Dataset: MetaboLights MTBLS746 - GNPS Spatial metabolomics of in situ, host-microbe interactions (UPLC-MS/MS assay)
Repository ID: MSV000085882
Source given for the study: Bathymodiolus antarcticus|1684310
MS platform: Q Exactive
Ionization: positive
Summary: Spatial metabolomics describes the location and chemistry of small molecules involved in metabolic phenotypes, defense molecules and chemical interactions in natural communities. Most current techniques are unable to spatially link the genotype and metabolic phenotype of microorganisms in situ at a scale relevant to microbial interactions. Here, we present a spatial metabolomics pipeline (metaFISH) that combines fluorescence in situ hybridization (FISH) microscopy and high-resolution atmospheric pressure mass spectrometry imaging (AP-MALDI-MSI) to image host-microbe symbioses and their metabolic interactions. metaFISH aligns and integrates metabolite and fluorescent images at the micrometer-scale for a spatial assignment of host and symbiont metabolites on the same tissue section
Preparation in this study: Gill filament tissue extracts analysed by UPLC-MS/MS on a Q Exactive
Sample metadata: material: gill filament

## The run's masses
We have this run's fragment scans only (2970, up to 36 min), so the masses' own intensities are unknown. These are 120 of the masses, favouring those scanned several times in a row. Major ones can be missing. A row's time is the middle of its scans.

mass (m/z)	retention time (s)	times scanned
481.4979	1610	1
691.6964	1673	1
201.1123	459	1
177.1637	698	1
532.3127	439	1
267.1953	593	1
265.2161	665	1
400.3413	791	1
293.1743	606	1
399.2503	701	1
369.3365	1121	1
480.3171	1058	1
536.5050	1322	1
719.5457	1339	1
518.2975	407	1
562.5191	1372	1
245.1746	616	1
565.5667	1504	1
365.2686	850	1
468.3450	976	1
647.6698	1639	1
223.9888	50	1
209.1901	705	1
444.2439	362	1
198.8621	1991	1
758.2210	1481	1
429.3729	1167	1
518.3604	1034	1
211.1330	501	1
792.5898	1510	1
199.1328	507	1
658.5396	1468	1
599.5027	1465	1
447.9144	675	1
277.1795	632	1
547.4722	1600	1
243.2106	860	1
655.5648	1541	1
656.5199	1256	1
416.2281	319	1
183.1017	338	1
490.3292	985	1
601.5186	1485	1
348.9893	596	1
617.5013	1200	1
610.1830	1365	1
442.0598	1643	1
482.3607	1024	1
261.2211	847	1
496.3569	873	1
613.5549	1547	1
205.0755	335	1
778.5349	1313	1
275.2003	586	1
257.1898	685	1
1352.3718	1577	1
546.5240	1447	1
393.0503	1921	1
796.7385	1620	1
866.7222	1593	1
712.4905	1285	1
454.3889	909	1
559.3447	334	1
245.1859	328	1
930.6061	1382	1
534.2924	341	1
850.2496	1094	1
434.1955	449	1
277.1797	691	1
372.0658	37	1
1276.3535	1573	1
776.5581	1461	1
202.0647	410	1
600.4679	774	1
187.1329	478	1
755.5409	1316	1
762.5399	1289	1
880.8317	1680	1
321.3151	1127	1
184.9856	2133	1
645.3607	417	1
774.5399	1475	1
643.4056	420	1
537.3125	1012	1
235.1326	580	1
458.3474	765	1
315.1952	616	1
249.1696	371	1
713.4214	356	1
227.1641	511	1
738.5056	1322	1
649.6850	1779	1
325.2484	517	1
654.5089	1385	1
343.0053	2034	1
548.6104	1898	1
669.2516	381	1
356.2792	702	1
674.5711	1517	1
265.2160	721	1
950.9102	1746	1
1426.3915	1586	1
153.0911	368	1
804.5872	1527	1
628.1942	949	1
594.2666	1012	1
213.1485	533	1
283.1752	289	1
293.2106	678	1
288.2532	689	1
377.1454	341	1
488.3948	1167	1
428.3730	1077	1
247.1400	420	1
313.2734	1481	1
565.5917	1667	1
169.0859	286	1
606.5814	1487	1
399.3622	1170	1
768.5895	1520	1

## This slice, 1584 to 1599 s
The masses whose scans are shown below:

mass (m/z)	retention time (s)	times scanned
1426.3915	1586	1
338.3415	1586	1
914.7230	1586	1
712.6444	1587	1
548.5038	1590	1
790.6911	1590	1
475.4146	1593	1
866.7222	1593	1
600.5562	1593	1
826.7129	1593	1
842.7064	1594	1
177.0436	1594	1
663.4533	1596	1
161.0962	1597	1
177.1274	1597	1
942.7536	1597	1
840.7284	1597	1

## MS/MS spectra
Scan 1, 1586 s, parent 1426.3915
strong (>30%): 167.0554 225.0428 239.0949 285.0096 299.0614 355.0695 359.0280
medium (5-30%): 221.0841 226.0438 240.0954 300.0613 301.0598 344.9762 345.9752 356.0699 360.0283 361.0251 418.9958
Likely siloxane background ion. Estimated probability 0.95.

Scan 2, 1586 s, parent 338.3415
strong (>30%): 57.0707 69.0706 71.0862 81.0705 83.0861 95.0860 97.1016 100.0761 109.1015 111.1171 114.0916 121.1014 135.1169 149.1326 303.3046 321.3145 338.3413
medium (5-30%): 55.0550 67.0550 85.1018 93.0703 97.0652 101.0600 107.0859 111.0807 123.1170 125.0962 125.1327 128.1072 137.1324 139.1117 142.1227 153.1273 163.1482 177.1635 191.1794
Likely formula C22H43NO ([M+H]+, ion C22H44NO+). Estimated probability 0.95.
Assigned peaks:
  338.3413 = precursor
  303.3046 = C22H39+
  177.1635 = C13H21+
  163.1482 = C12H19+
  153.1273 = C10H17O+
  149.1326 = C11H17+
  142.1227 = C8H16NO+
  139.1117 = C9H15O+
  137.1324 = C10H17+
  135.1169 = C10H15+
  128.1072 = C7H14NO+
  125.1327 = C9H17+
  125.0962 = C8H13O+
  123.1170 = C9H15+
  121.1014 = C9H13+
  114.0916 = C6H12NO+
  111.1171 = C8H15+
  111.0807 = C7H11O+
  109.1015 = C8H13+
  107.0859 = C8H11+
  100.0761 = C5H10NO+
  97.1016 = C7H13+
  97.0652 = C6H9O+
  95.0860 = C7H11+
  93.0703 = C7H9+
  85.1018 = C6H13+
  83.0861 = C6H11+
  81.0705 = C6H9+
  71.0862 = C5H11+
  69.0706 = C5H9+
  67.0550 = C5H7+
  57.0707 = C4H9+
  55.0550 = C4H7+

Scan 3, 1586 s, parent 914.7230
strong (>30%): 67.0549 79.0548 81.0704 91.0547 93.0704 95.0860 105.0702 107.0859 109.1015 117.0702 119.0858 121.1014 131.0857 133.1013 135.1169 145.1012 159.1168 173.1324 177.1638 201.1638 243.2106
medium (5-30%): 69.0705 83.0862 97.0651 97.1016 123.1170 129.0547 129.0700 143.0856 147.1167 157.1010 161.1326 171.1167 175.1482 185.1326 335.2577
Best ion formula, uncertain: C59H96NO6+.
Assigned peaks:
  243.2106 = C18H27+
  201.1638 = C15H21+
  185.1326 = C14H17+
  177.1638 = C13H21+
  175.1482 = C13H19+
  173.1324 = C13H17+
  171.1167 = C13H15+
  161.1326 = C12H17+
  159.1168 = C12H15+
  157.1010 = C12H13+
  147.1167 = C11H15+
  145.1012 = C11H13+
  143.0856 = C11H11+
  135.1169 = C10H15+
  133.1013 = C10H13+
  131.0857 = C10H11+
  129.0700 = C10H9+
  129.0547 = C6H9O3+
  123.1170 = C9H15+
  121.1014 = C9H13+
  119.0858 = C9H11+
  117.0702 = C9H9+
  109.1015 = C8H13+
  107.0859 = C8H11+
  105.0702 = C8H9+
  97.1016 = C7H13+
  97.0651 = C6H9O+
  95.0860 = C7H11+
  93.0704 = C7H9+
  91.0547 = C7H7+
  83.0862 = C6H11+
  81.0704 = C6H9+
  79.0548 = C6H7+
  69.0705 = C5H9+
  67.0549 = C5H7+

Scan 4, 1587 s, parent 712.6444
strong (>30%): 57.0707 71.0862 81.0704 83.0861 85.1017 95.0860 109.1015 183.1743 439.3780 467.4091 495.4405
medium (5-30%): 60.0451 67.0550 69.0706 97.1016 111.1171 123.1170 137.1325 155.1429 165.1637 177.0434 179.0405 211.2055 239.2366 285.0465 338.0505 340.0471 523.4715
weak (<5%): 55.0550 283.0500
triacylglycerol; TG 40:0; C43H82O6; [M+NH4]+. Sum composition; the individual chains are not resolved.
Assigned peaks:
  211.2055 = C14H27O+
  183.1743 = C12H23O+
  165.1637 = C12H21+
  155.1429 = C10H19O+
  137.1325 = C10H17+
  123.1170 = C9H15+
  111.1171 = C8H15+
  109.1015 = C8H13+
  97.1016 = C7H13+
  95.0860 = C7H11+
  85.1017 = C6H13+
  83.0861 = C6H11+
  81.0704 = C6H9+
  71.0862 = C5H11+
  69.0706 = C5H9+
  67.0550 = C5H7+
  60.0451 = C2H6NO+
  57.0707 = C4H9+
  55.0550 = C4H7+

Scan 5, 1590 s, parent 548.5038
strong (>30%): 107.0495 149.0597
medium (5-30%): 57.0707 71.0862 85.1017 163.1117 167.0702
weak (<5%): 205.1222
Likely Irganox 1076, CCCCCCCCCCCCCCCCCCOC(=O)CCc1cc(C(C)(C)C)c(O)c(C(C)(C)C)c1 or a close isomer (C35H62O3, [M+NH4]+). Estimated probability 0.83.
Assigned peaks:
  205.1222 = C13H17O2+
  167.0702 = C9H11O3+
  163.1117 = C11H15O+
  149.0597 = C9H9O2+
  107.0495 = C7H7O+
  85.1017 = C6H13+
  71.0862 = C5H11+
  57.0707 = C4H9+

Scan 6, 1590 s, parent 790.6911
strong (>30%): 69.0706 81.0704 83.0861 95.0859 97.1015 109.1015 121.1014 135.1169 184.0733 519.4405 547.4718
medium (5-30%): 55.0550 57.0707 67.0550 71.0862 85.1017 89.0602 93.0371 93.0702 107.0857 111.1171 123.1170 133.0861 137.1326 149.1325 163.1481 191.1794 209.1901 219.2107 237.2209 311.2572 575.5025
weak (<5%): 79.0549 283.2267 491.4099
Level 3: TG 46:3 | C49H88O6 | [M+NH4]+. Sum composition; the individual chains are not resolved.
Assigned peaks:
  491.4099 = C31H55O4+
  283.2267 = C17H31O3+
  219.2107 = C16H27+
  209.1901 = C14H25O+
  191.1794 = C14H23+
  163.1481 = C12H19+
  149.1325 = C11H17+
  137.1326 = C10H17+
  135.1169 = C10H15+
  123.1170 = C9H15+
  121.1014 = C9H13+
  111.1171 = C8H15+
  109.1015 = C8H13+
  107.0857 = C8H11+
  97.1015 = C7H13+
  95.0859 = C7H11+
  93.0702 = C7H9+
  85.1017 = C6H13+
  83.0861 = C6H11+
  81.0704 = C6H9+
  79.0549 = C6H7+
  71.0862 = C5H11+
  69.0706 = C5H9+
  67.0550 = C5H7+
  57.0707 = C4H9+
  55.0550 = C4H7+

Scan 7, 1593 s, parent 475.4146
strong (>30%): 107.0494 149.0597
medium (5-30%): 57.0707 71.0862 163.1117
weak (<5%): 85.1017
Likely octadecyl 3-(3-tert-butyl-4-hydroxyphenyl)propanoate, CCCCCCCCCCCCCCCCCCOC(=O)CCc1ccc(O)c(C(C)(C)C)c1 or a close isomer (C31H54O3, [M+H]+). Estimated probability 0.71. Class: Fatty Acyls.
Assigned peaks:
  163.1117 = C11H15O+
  149.0597 = C9H9O2+
  107.0494 = C7H7O+
  85.1017 = C6H13+
  71.0862 = C5H11+
  57.0707 = C4H9+

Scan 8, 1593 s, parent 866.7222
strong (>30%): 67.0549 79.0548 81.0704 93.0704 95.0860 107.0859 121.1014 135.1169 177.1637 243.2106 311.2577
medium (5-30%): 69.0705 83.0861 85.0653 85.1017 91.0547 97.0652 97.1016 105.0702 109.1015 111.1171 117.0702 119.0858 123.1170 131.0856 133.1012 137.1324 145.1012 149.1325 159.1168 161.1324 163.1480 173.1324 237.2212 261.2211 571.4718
The ion is C55H96NO6+. Estimated probability 1.00.
Assigned peaks:
  261.2211 = C18H29O+
  243.2106 = C18H27+
  237.2212 = C16H29O+
  177.1637 = C13H21+
  173.1324 = C13H17+
  163.1480 = C12H19+
  161.1324 = C12H17+
  159.1168 = C12H15+
  149.1325 = C11H17+
  145.1012 = C11H13+
  137.1324 = C10H17+
  135.1169 = C10H15+
  133.1012 = C10H13+
  131.0856 = C10H11+
  123.1170 = C9H15+
  121.1014 = C9H13+
  119.0858 = C9H11+
  117.0702 = C9H9+
  111.1171 = C8H15+
  109.1015 = C8H13+
  107.0859 = C8H11+
  105.0702 = C8H9+
  97.1016 = C7H13+
  97.0652 = C6H9O+
  95.0860 = C7H11+
  93.0704 = C7H9+
  91.0547 = C7H7+
  85.1017 = C6H13+
  85.0653 = C5H9O+
  83.0861 = C6H11+
  81.0704 = C6H9+
  79.0548 = C6H7+
  69.0705 = C5H9+
  67.0549 = C5H7+

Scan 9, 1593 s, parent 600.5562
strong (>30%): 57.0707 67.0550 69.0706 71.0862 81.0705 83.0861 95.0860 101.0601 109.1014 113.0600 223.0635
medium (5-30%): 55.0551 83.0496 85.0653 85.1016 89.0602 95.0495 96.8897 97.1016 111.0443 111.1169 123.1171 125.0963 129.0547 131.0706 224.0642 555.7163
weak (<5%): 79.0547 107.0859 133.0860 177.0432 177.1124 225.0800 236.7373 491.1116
Best ion formula, uncertain: C36H74NO5+.
Assigned peaks:
  131.0706 = C6H11O3+
  129.0547 = C6H9O3+
  125.0963 = C8H13O+
  123.1171 = C9H15+
  113.0600 = C6H9O2+
  111.1169 = C8H15+
  111.0443 = C6H7O2+
  109.1014 = C8H13+
  107.0859 = C8H11+
  101.0601 = C5H9O2+
  97.1016 = C7H13+
  95.0860 = C7H11+
  95.0495 = C6H7O+
  85.1016 = C6H13+
  85.0653 = C5H9O+
  83.0861 = C6H11+
  83.0496 = C5H7O+
  81.0705 = C6H9+
  79.0547 = C6H7+
  71.0862 = C5H11+
  69.0706 = C5H9+
  67.0550 = C5H7+
  57.0707 = C4H9+
  55.0551 = C4H7+

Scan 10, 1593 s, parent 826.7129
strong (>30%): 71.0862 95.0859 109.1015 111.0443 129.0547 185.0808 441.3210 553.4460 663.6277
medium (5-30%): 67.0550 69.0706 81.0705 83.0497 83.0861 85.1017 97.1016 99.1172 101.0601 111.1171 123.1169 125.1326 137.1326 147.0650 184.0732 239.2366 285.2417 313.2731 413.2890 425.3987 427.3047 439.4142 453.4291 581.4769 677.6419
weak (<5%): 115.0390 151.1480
Best ion formula, uncertain: C49H96NO8+. Estimated probability 0.83.
Assigned peaks:
  441.3210 = C25H45O6+
  185.0808 = C9H13O4+
  151.1480 = C11H19+
  147.0650 = C6H11O4+
  137.1326 = C10H17+
  129.0547 = C6H9O3+
  125.1326 = C9H17+
  123.1169 = C9H15+
  115.0390 = C5H7O3+
  111.1171 = C8H15+
  111.0443 = C6H7O2+
  109.1015 = C8H13+
  101.0601 = C5H9O2+
  99.1172 = C7H15+
  97.1016 = C7H13+
  95.0859 = C7H11+
  85.1017 = C6H13+
  83.0861 = C6H11+
  83.0497 = C5H7O+
  81.0705 = C6H9+
  71.0862 = C5H11+
  69.0706 = C5H9+
  67.0550 = C5H7+

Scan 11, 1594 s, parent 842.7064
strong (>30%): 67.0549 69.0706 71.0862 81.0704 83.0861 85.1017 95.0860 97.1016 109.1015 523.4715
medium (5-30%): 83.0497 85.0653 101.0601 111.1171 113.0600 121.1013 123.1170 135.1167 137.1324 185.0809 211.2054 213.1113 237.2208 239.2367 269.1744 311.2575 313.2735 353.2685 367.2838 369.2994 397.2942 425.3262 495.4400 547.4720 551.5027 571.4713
Low-mass fragments fit 137.1324 C10H17+, 123.1170 C9H15+, 121.1013 C9H13+, 113.0600 C6H9O2+, 111.1171 C8H15+, 109.1015 C8H13+, 101.0601 C5H9O2+, 97.1016 C7H13+, 95.0860 C7H11+, 85.1017 C6H13+, 85.0653 C5H9O+, 83.0861 C6H11+, 83.0497 C5H7O+, 81.0704 C6H9+, 71.0862 C5H11+, 69.0706 C5H9+, 67.0549 C5H7+.

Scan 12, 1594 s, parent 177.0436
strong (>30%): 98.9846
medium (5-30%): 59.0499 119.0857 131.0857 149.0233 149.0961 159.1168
Low-mass fragments fit 149.0233 C8H5O3+.

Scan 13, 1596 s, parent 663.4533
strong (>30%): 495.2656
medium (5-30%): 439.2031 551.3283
[M+H]+ of C42H63O4P, probably Tris(2,4-di-tert-butylphenyl)phosphate, CC(C)(C)c1ccc(OP(=O)(Oc2ccc(C(C)(C)C)cc2C(C)(C)C)Oc2ccc(C(C)(C)C)cc2C(C)(C)C)c(C(C)(C)C)c1.

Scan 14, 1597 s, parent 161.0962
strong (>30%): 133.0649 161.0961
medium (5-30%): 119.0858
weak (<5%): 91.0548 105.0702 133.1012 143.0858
The ion is C11H13O+. Estimated probability 1.00.
Assigned peaks:
  161.0961 = precursor
  143.0858 = C11H11+
  133.1012 = C10H13+
  133.0649 = C9H9O+
  119.0858 = C9H11+
  105.0702 = C8H9+
  91.0548 = C7H7+

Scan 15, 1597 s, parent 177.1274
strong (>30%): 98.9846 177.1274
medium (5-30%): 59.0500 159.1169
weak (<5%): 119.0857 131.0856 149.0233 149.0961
The ion is C12H17O+.

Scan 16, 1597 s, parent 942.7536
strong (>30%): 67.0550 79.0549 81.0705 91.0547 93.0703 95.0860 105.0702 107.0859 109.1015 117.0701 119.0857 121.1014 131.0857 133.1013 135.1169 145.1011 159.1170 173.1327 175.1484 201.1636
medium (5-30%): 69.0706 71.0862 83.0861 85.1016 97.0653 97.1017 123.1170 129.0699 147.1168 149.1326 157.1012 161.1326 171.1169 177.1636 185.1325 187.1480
Likely formula C61H96O6 ([M+NH4]+, ion C61H100NO6+). Estimated probability 0.97.
Assigned peaks:
  201.1636 = C15H21+
  187.1480 = C14H19+
  185.1325 = C14H17+
  177.1636 = C13H21+
  175.1484 = C13H19+
  173.1327 = C13H17+
  171.1169 = C13H15+
  161.1326 = C12H17+
  159.1170 = C12H15+
  157.1012 = C12H13+
  149.1326 = C11H17+
  147.1168 = C11H15+
  145.1011 = C11H13+
  135.1169 = C10H15+
  133.1013 = C10H13+
  131.0857 = C10H11+
  129.0699 = C10H9+
  123.1170 = C9H15+
  121.1014 = C9H13+
  119.0857 = C9H11+
  117.0701 = C9H9+
  109.1015 = C8H13+
  107.0859 = C8H11+
  105.0702 = C8H9+
  97.1017 = C7H13+
  97.0653 = C6H9O+
  95.0860 = C7H11+
  93.0703 = C7H9+
  91.0547 = C7H7+
  85.1016 = C6H13+
  83.0861 = C6H11+
  81.0705 = C6H9+
  79.0549 = C6H7+
  71.0862 = C5H11+
  69.0706 = C5H9+
  67.0550 = C5H7+

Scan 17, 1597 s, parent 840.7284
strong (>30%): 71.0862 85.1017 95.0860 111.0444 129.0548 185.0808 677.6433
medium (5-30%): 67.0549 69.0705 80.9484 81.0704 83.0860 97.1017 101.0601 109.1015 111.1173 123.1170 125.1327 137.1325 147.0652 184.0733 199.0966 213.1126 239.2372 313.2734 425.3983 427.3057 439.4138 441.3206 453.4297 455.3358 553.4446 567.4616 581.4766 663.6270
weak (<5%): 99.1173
The ion is C50H98NO8+. Estimated probability 0.90. Class: Glycerolipids.
Assigned peaks:
  427.3057 = C24H43O6+
  239.2372 = C16H31O+
  213.1126 = C11H17O4+
  199.0966 = C10H15O4+
  185.0808 = C9H13O4+
  147.0652 = C6H11O4+
  137.1325 = C10H17+
  129.0548 = C6H9O3+
  125.1327 = C9H17+
  123.1170 = C9H15+
  111.1173 = C8H15+
  111.0444 = C6H7O2+
  109.1015 = C8H13+
  101.0601 = C5H9O2+
  99.1173 = C7H15+
  97.1017 = C7H13+
  95.0860 = C7H11+
  85.1017 = C6H13+
  83.0860 = C6H11+
  81.0704 = C6H9+
  71.0862 = C5H11+
  69.0705 = C5H9+
  67.0549 = C5H7+

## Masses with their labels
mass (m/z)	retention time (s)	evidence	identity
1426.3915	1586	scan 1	probably a siloxane background ion
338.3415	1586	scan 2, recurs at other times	probably C22H43NO [M+H]+ (perhaps background, or a peak's tail)
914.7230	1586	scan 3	tentatively C59H96NO6+
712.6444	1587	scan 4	TG 40:0, C43H82O6 [M+NH4]+
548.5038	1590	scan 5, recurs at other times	likely Irganox 1076 or an isomer, C35H62O3 [M+NH4]+, usually a lab contaminant (perhaps background, or a peak's tail)
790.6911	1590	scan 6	TG 46:3, C49H88O6 [M+NH4]+
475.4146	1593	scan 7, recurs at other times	likely octadecyl 3-(3-tert-butyl-4-hydroxyphenyl)propanoate or an isomer, C31H54O3 [M+H]+, usually a lab contaminant (perhaps background, or a peak's tail)
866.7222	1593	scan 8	C55H96NO6+
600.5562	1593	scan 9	tentatively C36H74NO5+
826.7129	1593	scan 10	tentatively C49H96NO8+
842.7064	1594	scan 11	unassigned
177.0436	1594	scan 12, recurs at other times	unassigned (perhaps background, or a peak's tail)
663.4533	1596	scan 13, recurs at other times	likely Tris(2,4-di-tert-butylphenyl)phosphate, C42H63O4P [M+H]+, usually a lab contaminant (perhaps background, or a peak's tail)
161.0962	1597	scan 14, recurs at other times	C11H13O+ (perhaps background, or a peak's tail)
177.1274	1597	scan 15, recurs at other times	probably C12H17O+ (perhaps background, or a peak's tail)
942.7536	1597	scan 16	probably C61H96O6 [M+NH4]+
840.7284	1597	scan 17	C50H98NO8+